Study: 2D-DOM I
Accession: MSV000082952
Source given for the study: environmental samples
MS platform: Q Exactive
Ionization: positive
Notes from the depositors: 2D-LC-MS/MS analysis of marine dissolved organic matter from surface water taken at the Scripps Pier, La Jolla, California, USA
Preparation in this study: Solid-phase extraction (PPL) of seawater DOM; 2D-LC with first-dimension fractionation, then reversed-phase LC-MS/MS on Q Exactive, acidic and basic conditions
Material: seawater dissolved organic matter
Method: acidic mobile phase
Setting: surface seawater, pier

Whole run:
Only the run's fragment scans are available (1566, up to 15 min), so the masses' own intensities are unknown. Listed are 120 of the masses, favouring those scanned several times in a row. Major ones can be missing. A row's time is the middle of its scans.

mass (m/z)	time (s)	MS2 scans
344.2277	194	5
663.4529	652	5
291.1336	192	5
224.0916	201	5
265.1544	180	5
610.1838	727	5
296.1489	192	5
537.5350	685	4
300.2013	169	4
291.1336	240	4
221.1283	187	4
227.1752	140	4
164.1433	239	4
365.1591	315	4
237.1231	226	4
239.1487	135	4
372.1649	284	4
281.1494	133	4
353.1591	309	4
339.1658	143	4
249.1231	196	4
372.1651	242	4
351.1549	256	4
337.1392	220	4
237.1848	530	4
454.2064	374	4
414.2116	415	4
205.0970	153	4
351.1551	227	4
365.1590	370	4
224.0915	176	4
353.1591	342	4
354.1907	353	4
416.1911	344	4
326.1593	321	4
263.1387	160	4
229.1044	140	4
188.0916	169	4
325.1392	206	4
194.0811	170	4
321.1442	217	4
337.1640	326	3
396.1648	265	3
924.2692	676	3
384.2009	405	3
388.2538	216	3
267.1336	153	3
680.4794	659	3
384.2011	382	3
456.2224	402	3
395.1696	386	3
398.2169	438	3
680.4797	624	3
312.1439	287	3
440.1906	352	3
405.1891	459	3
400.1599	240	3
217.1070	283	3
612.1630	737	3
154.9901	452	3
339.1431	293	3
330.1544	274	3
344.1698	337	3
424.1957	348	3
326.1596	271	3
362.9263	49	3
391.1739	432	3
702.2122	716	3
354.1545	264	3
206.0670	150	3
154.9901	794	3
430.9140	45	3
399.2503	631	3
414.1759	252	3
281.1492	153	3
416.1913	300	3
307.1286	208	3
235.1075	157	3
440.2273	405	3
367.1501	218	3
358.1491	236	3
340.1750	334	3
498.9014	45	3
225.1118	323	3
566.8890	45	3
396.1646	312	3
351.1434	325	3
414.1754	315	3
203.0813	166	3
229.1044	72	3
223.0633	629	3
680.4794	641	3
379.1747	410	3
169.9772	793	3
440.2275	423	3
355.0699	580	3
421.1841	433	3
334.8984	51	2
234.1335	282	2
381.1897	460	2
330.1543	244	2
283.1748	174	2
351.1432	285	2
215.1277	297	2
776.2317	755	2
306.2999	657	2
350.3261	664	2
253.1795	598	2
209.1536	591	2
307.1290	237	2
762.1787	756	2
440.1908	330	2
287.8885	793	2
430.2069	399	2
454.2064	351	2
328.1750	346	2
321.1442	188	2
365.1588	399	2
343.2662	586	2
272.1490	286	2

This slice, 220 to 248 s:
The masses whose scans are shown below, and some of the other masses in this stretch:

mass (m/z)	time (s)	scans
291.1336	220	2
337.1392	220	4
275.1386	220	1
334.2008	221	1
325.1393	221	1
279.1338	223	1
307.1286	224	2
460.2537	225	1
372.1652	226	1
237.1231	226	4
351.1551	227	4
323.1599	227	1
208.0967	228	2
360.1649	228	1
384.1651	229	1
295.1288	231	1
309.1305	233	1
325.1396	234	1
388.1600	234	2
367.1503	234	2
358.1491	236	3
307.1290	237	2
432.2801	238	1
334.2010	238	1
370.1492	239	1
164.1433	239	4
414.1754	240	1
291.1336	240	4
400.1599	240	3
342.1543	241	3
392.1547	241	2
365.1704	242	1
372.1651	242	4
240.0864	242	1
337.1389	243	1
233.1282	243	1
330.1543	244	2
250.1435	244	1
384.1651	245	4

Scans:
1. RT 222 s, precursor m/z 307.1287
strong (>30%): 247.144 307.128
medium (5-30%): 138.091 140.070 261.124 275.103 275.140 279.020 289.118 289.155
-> Ion formula C15H19N2O5+; adduct and structure open. Estimated probability 0.99.
Assigned peaks: 138.091: C8H12NO+ loss of C7H7NO4 | 140.070: C7H10NO2+ loss of C8H9NO3 | 261.124: C14H17N2O3+ loss of CH2O2 | 275.103: C14H15N2O4+ loss of CH4O | 289.118: C15H17N2O4+ loss of H2O | 307.128: C15H19N2O5+ precursor

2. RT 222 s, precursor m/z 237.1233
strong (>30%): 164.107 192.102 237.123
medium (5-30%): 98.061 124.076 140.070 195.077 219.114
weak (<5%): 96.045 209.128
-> Ion formula C12H17N2O3+; adduct and structure open. Estimated probability 1.00.
Assigned peaks: 96.045: C5H6NO+ loss of C7H11NO2 | 98.061: C5H8NO+ loss of C7H9NO2 | 124.076: C7H10NO+ loss of C5H7NO2 | 140.070: C7H10NO2+ loss of C5H7NO | 164.107: C10H14NO+ loss of C2H3NO2 | 192.102: C11H14NO2+ loss of CH3NO | 195.077: C9H11N2O3+ loss of C3H6 | 209.128: C11H17N2O2+ loss of CO | 219.114: C12H15N2O2+ loss of H2O | 237.123: C12H17N2O3+ precursor

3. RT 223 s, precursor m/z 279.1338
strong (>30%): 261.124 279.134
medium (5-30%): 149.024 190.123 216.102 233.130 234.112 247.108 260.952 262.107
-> Ion formula C14H19N2O4+; adduct and structure open. Estimated probability 0.91.
Assigned peaks: 149.024: C8H5O3+ loss of C6H14N2O | 190.123: C12H16NO+ loss of C2H3NO3 | 216.102: C13H14NO2+ loss of CH5NO2 | 234.112: C13H16NO3+ loss of CH3NO | 247.108: C13H15N2O3+ loss of CH4O | 261.124: C14H17N2O3+ loss of H2O | 262.107: C14H16NO4+ loss of NH3 | 279.134: C14H19N2O4+ precursor

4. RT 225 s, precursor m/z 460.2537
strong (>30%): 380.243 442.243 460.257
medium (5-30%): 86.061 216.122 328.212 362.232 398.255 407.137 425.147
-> Best ion formula, uncertain: C22H38NO9+. Estimated probability 0.54.
Assigned peaks: 86.061: C4H8NO+ | 216.122: C10H18NO4+ | 328.212: C17H30NO5+ loss of C5H8O4 | 362.232: C21H32NO4+ | 380.243: C21H34NO5+ loss of CH4O4 | 398.255: C21H36NO6+ loss of CH2O3 | 442.243: C22H36NO8+ loss of H2O | 460.257: C22H38NO9+ precursor

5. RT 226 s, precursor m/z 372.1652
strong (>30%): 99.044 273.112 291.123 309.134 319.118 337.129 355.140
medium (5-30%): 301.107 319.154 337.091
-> Likely formula C17H22O8 ([M+NH4]+, ion C17H26NO8+). Estimated probability 0.96.
Assigned peaks: 99.044: C5H7O2+ | 273.112: C16H17O4+ | 291.123: C16H19O5+ | 301.107: C17H17O5+ | 309.134: C16H21O6+ loss of CH5NO2 | 319.118: C17H19O6+ loss of 2 H2O + NH3 | 337.129: C17H21O7+ loss of H2O + NH3 | 355.140: C17H23O8+ loss of NH3

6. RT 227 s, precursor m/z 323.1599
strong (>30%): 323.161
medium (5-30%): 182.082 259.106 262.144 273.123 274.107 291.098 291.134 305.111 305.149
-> Ion formula C16H23N2O5+; adduct and structure open. Estimated probability 0.98.
Assigned peaks: 182.082: C9H12NO3+ loss of C7H11NO2 | 262.144: C15H20NO3+ loss of CH3NO2 | 273.123: C15H17N2O3+ | 274.107: C15H16NO4+ | 291.134: C15H19N2O4+ loss of CH4O | 305.149: C16H21N2O4+ loss of H2O | 323.161: C16H23N2O5+ precursor

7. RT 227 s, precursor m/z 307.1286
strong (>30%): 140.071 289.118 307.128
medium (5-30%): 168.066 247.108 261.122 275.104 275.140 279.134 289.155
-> Ion formula C15H19N2O5+; adduct and structure open. Estimated probability 0.95.
Assigned peaks: 140.071: C7H10NO2+ loss of C8H9NO3 | 168.066: C8H10NO3+ loss of C7H9NO2 | 247.108: C13H15N2O3+ loss of C2H4O2 | 279.134: C14H19N2O4+ loss of CO | 289.118: C15H17N2O4+ loss of H2O | 307.128: C15H19N2O5+ precursor

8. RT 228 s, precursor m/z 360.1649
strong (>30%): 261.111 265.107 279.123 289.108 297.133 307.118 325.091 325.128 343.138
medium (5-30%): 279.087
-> Likely formula C16H22O8 ([M+NH4]+, ion C16H26NO8+). Estimated probability 0.96.
Assigned peaks: 261.111: C15H17O4+ | 265.107: C14H17O5+ | 279.087: C14H15O6+ | 279.123: C15H19O5+ | 289.108: C16H17O5+ | 297.133: C15H21O6+ loss of CH5NO2 | 307.118: C16H19O6+ loss of 2 H2O + NH3 | 325.128: C16H21O7+ loss of H2O + NH3 | 343.138: C16H23O8+ loss of NH3

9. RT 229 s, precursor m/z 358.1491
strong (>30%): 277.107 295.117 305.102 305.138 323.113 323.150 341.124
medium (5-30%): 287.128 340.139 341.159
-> Ion formula C16H24NO8+; adduct and structure open. Estimated probability 1.00.
Assigned peaks: 277.107: C15H17O5+ | 295.117: C15H19O6+ loss of CH5NO2 | 305.102: C16H17O6+ loss of 2 H2O + NH3 | 323.113: C16H19O7+ loss of H2O + NH3 | 340.139: C16H22NO7+ loss of H2O | 341.124: C16H21O8+ loss of NH3

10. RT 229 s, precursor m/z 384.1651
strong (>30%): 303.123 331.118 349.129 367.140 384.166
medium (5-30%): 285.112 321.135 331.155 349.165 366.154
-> Ion formula C18H26NO8+; adduct and structure open. Estimated probability 1.00.
Assigned peaks: 285.112: C17H17O4+ | 303.123: C17H19O5+ | 321.135: C17H21O6+ loss of CH5NO2 | 331.118: C18H19O6+ loss of 2 H2O + NH3 | 349.129: C18H21O7+ loss of H2O + NH3 | 366.154: C18H24NO7+ loss of H2O | 367.140: C18H23O8+ loss of NH3 | 384.166: C18H26NO8+ precursor

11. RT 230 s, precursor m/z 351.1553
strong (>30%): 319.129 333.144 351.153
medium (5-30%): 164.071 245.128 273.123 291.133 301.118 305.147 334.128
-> Ion formula C17H23N2O6+; adduct and structure open. Estimated probability 0.97.
Assigned peaks: 164.071: C9H10NO2+ loss of C8H13NO4 | 245.128: C14H17N2O2+ loss of C3H6O4 | 273.123: C15H17N2O3+ loss of C2H6O3 | 301.118: C16H17N2O4+ | 319.129: C16H19N2O5+ loss of CH4O | 333.144: C17H21N2O5+ loss of H2O | 334.128: C17H20NO6+ loss of NH3 | 351.153: C17H23N2O6+ precursor

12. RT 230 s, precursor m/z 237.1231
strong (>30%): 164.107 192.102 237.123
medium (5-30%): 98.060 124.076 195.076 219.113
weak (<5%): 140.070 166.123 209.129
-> Ion formula C12H17N2O3+; adduct and structure open. Estimated probability 1.00.
Assigned peaks: 98.060: C5H8NO+ loss of C7H9NO2 | 124.076: C7H10NO+ loss of C5H7NO2 | 140.070: C7H10NO2+ loss of C5H7NO | 164.107: C10H14NO+ loss of C2H3NO2 | 166.123: C10H16NO+ loss of C2HNO2 | 192.102: C11H14NO2+ loss of CH3NO | 195.076: C9H11N2O3+ loss of C3H6 | 209.129: C11H17N2O2+ loss of CO | 219.113: C12H15N2O2+ loss of H2O | 237.123: C12H17N2O3+ precursor

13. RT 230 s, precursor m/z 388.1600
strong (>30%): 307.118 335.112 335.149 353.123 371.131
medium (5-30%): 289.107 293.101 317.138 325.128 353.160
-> Likely formula C17H22O9 ([M+NH4]+, ion C17H26NO9+). Estimated probability 0.95. Class: Prenol lipids.
Assigned peaks: 289.107: C16H17O5+ | 307.118: C16H19O6+ | 325.128: C16H21O7+ loss of CH5NO2 | 335.112: C17H19O7+ loss of 2 H2O + NH3 | 353.123: C17H21O8+ loss of H2O + NH3

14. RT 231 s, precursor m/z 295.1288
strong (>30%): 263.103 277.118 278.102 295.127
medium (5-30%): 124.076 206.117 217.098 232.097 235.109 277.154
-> Likely formula C14H18N2O5 ([M+H]+, ion C14H19N2O5+). Estimated probability 0.84.
Ranked candidates for C14H18N2O5 [M+H]+: NC(=O)CCC(NC(Cc1ccccc1)C(=O)O)C(=O)O, p=0.43 | Glutamylphenylalanine, NC(CCC(=O)NC(Cc1ccccc1)C(=O)O)C(=O)O, p=0.04 | not listed, p=0.53
Assigned peaks: 124.076: C7H10NO+ loss of C7H9NO4 | 206.117: C12H16NO2+ loss of C2H3NO3 | 217.098: C12H13N2O2+ loss of C2H6O3 | 232.097: C13H14NO3+ loss of CH5NO2 | 235.109: C12H15N2O3+ loss of C2H4O2 | 263.103: C13H15N2O4+ loss of CH4O | 277.118: C14H17N2O4+ loss of H2O | 278.102: C14H16NO5+ loss of NH3 | 295.127: C14H19N2O5+ precursor

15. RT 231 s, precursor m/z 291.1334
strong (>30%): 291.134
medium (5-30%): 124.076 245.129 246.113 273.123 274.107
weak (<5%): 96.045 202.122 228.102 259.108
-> Ion formula C15H19N2O4+; adduct and structure open. Estimated probability 1.00.
Assigned peaks: 96.045: C5H6NO+ loss of C10H13NO3 | 124.076: C7H10NO+ loss of C8H9NO3 | 228.102: C14H14NO2+ loss of CH5NO2 | 245.129: C14H17N2O2+ loss of CH2O2 | 246.113: C14H16NO3+ loss of CH3NO | 259.108: C14H15N2O3+ loss of CH4O | 273.123: C15H17N2O3+ loss of H2O | 274.107: C15H16NO4+ loss of NH3 | 291.134: C15H19N2O4+ precursor

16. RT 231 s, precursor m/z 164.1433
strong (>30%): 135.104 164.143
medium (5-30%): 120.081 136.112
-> Likely formula C11H17N ([M+H]+, ion C11H18N+). Estimated probability 0.97. Class: Benzene and substituted derivatives.
Ranked candidates for C11H17N [M+H]+: N,N-diethyl-3-methylaniline, CCN(CC)c1cccc(C)c1, p=0.48 | N,N-diethyl-4-methylaniline, CCN(CC)c1ccc(C)cc1, p=0.04 | not listed, p=0.48
Assigned peaks: 120.081: C8H10N+ loss of C3H8 | 135.104: C9H13N+• | 136.112: C9H14N+ loss of C2H4 | 164.143: C11H18N+ precursor

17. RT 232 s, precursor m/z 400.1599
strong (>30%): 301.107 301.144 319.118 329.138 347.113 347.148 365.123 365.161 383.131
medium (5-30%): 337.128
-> Likely formula C18H22O9 ([M+NH4]+, ion C18H26NO9+). Estimated probability 0.97.
Assigned peaks: 301.107: C17H17O5+ | 319.118: C17H19O6+ | 337.128: C17H21O7+ loss of CH5NO2 | 347.113: C18H19O7+ loss of 2 H2O + NH3 | 365.123: C18H21O8+ loss of H2O + NH3

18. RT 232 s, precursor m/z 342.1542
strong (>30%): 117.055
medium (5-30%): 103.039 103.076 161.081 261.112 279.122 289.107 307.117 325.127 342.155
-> Ion formula C16H24NO7+; adduct and structure open. Estimated probability 1.00.
Assigned peaks: 103.039: C4H7O3+ | 103.076: C5H11O2+ | 117.055: C5H9O3+ | 161.081: C7H13O4+ loss of C9H11NO3 | 261.112: C15H17O4+ | 279.122: C15H19O5+ loss of CH5NO2 | 289.107: C16H17O5+ loss of 2 H2O + NH3 | 307.117: C16H19O6+ loss of H2O + NH3 | 342.155: C16H24NO7+ precursor

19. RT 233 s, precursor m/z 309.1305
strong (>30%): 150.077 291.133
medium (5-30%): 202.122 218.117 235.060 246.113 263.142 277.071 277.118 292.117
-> Best ion formula, uncertain: C12H17N6O4+.

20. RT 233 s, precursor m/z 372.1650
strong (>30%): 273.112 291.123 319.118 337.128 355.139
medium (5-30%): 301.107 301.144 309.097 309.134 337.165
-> Likely formula C17H22O8 ([M+NH4]+, ion C17H26NO8+). Estimated probability 0.93.
Assigned peaks: 273.112: C16H17O4+ | 291.123: C16H19O5+ | 301.107: C17H17O5+ | 309.097: C15H17O7+ | 309.134: C16H21O6+ loss of CH5NO2 | 319.118: C17H19O6+ loss of 2 H2O + NH3 | 337.128: C17H21O7+ loss of H2O + NH3 | 355.139: C17H23O8+ loss of NH3

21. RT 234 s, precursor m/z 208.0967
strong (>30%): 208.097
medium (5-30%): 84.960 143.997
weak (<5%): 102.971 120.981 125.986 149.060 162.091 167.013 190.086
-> Likely calcium adduct ion: CaC5H18N3O3+. Estimated probability 0.67.

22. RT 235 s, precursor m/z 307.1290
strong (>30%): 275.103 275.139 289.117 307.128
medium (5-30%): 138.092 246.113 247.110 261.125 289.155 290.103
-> Ion formula C15H19N2O5+; adduct and structure open. Estimated probability 0.99.
Assigned peaks: 138.092: C8H12NO+ loss of C7H7NO4 | 246.113: C14H16NO3+ loss of CH3NO2 | 275.103: C14H15N2O4+ loss of CH4O | 289.117: C15H17N2O4+ loss of H2O | 290.103: C15H16NO5+ loss of NH3 | 307.128: C15H19N2O5+ precursor

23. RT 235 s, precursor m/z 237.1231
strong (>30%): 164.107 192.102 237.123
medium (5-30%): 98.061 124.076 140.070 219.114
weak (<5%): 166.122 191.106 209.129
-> Ion formula C12H17N2O3+; adduct and structure open. Estimated probability 1.00.
Assigned peaks: 98.061: C5H8NO+ loss of C7H9NO2 | 124.076: C7H10NO+ loss of C5H7NO2 | 140.070: C7H10NO2+ loss of C5H7NO | 164.107: C10H14NO+ loss of C2H3NO2 | 166.122: C10H16NO+ loss of C2HNO2 | 192.102: C11H14NO2+ loss of CH3NO | 209.129: C11H17N2O2+ loss of CO | 219.114: C12H15N2O2+ loss of H2O | 237.123: C12H17N2O3+ precursor

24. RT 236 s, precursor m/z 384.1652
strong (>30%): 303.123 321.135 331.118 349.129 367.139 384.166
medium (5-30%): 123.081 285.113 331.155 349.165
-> Ion formula C18H26NO8+; adduct and structure open. Estimated probability 1.00.
Assigned peaks: 123.081: C8H11O+ | 285.113: C17H17O4+ | 303.123: C17H19O5+ | 321.135: C17H21O6+ loss of CH5NO2 | 331.118: C18H19O6+ loss of 2 H2O + NH3 | 349.129: C18H21O7+ loss of H2O + NH3 | 367.139: C18H23O8+ loss of NH3 | 384.166: C18H26NO8+ precursor

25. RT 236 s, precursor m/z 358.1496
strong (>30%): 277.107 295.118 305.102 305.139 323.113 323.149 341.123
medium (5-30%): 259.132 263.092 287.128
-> Likely formula C16H20O8 ([M+NH4]+, ion C16H24NO8+). Estimated probability 0.99.
Assigned peaks: 263.092: C14H15O5+ | 277.107: C15H17O5+ | 295.118: C15H19O6+ loss of CH5NO2 | 305.102: C16H17O6+ loss of 2 H2O + NH3 | 323.113: C16H19O7+ loss of H2O + NH3 | 341.123: C16H21O8+ loss of NH3

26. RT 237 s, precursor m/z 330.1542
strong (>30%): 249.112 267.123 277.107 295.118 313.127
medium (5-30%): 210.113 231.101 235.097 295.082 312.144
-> Likely formula C15H20O7 ([M+NH4]+, ion C15H24NO7+). Estimated probability 0.96.
Assigned peaks: 210.113: C11H16NO3+ loss of C4H8O4 | 231.101: C14H15O3+ | 235.097: C13H15O4+ | 249.112: C14H17O4+ | 267.123: C14H19O5+ loss of CH5NO2 | 277.107: C15H17O5+ loss of 2 H2O + NH3 | 295.118: C15H19O6+ loss of H2O + NH3 | 312.144: C15H22NO6+ loss of H2O

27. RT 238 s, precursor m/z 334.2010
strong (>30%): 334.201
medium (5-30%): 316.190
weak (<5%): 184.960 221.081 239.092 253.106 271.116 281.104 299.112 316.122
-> Likely formula C19H27NO4 ([M+H]+, ion C19H28NO4+).

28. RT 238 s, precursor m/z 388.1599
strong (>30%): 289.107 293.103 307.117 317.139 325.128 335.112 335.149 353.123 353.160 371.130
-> Likely formula C17H22O9 ([M+NH4]+, ion C17H26NO9+). Estimated probability 0.95. Class: Prenol lipids.
Assigned peaks: 289.107: C16H17O5+ | 293.103: C15H17O6+ | 307.117: C16H19O6+ | 325.128: C16H21O7+ loss of CH5NO2 | 335.112: C17H19O7+ loss of 2 H2O + NH3 | 353.123: C17H21O8+ loss of H2O + NH3

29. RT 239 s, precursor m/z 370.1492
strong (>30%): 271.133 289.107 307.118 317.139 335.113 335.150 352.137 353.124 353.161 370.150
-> Ion formula C17H24NO8+; adduct and structure open. Estimated probability 0.99.
Assigned peaks: 289.107: C16H17O5+ | 307.118: C16H19O6+ loss of CH5NO2 | 335.113: C17H19O7+ loss of H2O + NH3 | 353.124: C17H21O8+ loss of NH3 | 370.150: C17H24NO8+ precursor

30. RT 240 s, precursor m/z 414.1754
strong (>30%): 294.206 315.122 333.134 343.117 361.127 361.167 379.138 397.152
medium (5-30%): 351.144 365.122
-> Ion formula C19H28NO9+; adduct and structure open. Estimated probability 1.00.
Assigned peaks: 315.122: C18H19O5+ | 333.134: C18H21O6+ | 343.117: C19H19O6+ | 351.144: C18H23O7+ loss of CH5NO2 | 361.127: C19H21O7+ loss of 2 H2O + NH3 | 365.122: C18H21O8+ | 379.138: C19H23O8+ loss of H2O + NH3

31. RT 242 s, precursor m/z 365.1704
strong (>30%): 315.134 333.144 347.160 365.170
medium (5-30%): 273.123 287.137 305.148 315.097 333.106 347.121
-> Ion formula C18H25N2O6+; adduct and structure open. Estimated probability 0.98.
Assigned peaks: 273.123: C15H17N2O3+ loss of C3H8O3 | 287.137: C13H21NO6+• | 315.134: C17H19N2O4+ | 333.144: C17H21N2O5+ loss of CH4O | 347.160: C18H23N2O5+ loss of H2O | 365.170: C18H25N2O6+ precursor

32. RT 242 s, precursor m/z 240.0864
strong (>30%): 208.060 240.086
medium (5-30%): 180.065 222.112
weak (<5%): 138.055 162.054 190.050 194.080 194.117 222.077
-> Likely formula C11H13NO5 ([M+H]+, ion C11H14NO5+). Estimated probability 0.93.
Assigned peaks: 138.055: C7H8NO2+ loss of C4H6O3 | 162.054: C9H8NO2+ loss of C2H6O3 | 180.065: C9H10NO3+ loss of C2H4O2 | 190.050: C10H8NO3+ | 194.080: C10H12NO3+ loss of CH2O2 | 208.060: C10H10NO4+ loss of CH4O | 240.086: C11H14NO5+ precursor

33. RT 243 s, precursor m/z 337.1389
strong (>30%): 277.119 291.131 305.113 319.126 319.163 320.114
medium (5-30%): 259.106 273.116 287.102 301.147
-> Neutral losses: NH3 to 320.114, CH4O to 305.113, C2H4O2 to 277.119. No formula scored well. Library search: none.

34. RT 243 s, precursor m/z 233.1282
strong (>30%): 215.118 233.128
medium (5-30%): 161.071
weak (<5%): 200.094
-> Likely formula C13H16N2O2 ([M+H]+, ion C13H17N2O2+). Estimated probability 0.75.
Assigned peaks: 161.071: C9H9N2O+ loss of C4H8O | 215.118: C13H15N2O+ loss of H2O | 233.128: C13H17N2O2+ precursor

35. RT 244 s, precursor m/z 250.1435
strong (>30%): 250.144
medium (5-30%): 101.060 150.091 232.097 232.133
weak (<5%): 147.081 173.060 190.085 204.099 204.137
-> Ion formula C14H20NO3+; adduct and structure open. Estimated probability 1.00.
Assigned peaks: 101.060: C5H9O2+ loss of C9H11NO | 147.081: C10H11O+ loss of C4H9NO2 | 150.091: C9H12NO+ loss of C5H8O2 | 173.060: C11H9O2+ | 232.133: C14H18NO2+ loss of H2O | 250.144: C14H20NO3+ precursor

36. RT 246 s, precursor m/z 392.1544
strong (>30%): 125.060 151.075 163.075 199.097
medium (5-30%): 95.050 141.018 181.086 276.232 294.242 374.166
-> Likely formula C16H22O10 ([M+NH4]+, ion C16H26NO10+). Estimated probability 0.94. Class: Organooxygen compounds.
Assigned peaks: 95.050: C6H7O+ | 125.060: C7H9O2+ | 141.018: C6H5O4+ | 151.075: C9H11O2+ | 163.075: C10H11O2+ | 181.086: C10H13O3+ | 199.097: C10H15O4+ loss of C6H11NO6

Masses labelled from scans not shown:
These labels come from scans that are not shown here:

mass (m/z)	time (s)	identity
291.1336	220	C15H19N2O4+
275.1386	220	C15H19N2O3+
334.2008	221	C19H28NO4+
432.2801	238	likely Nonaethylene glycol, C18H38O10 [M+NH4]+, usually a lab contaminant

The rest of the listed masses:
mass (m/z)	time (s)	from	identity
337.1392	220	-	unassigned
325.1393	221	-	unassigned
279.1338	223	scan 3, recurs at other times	C14H19N2O4+ (perhaps background, or a peak's tail)
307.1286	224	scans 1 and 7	C15H19N2O5+
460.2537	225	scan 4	tentatively C22H38NO9+
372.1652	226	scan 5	probably C17H22O8 [M+NH4]+
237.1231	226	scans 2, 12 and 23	C12H17N2O3+
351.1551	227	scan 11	C17H23N2O6+
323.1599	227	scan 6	C16H23N2O5+
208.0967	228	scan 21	probably a calcium adduct ion
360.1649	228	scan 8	probably C16H22O8 [M+NH4]+
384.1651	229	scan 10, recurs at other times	C18H26NO8+ (perhaps background, or a peak's tail)
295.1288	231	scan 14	probably C14H18N2O5 [M+H]+
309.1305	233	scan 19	tentatively C12H17N6O4+
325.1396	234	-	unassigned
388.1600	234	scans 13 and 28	probably C17H22O9 [M+NH4]+
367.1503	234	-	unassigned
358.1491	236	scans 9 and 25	probably C16H20O8 [M+NH4]+
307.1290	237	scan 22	C15H19N2O5+
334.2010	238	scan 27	probably C19H27NO4 [M+H]+
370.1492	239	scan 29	C17H24NO8+
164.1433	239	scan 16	probably C11H17N [M+H]+
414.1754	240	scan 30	C19H28NO9+
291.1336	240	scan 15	C15H19N2O4+
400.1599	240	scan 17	probably C18H22O9 [M+NH4]+
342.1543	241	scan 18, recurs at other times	C16H24NO7+ (perhaps background, or a peak's tail)
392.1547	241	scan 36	probably C16H22O10 [M+NH4]+
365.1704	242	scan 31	C18H25N2O6+
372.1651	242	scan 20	probably C17H22O8 [M+NH4]+
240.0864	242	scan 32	probably C11H13NO5 [M+H]+
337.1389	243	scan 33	unassigned
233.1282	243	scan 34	probably C13H16N2O2 [M+H]+
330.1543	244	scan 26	probably C15H20O7 [M+NH4]+
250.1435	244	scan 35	C14H20NO3+
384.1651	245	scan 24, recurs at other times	C18H26NO8+ (perhaps background, or a peak's tail)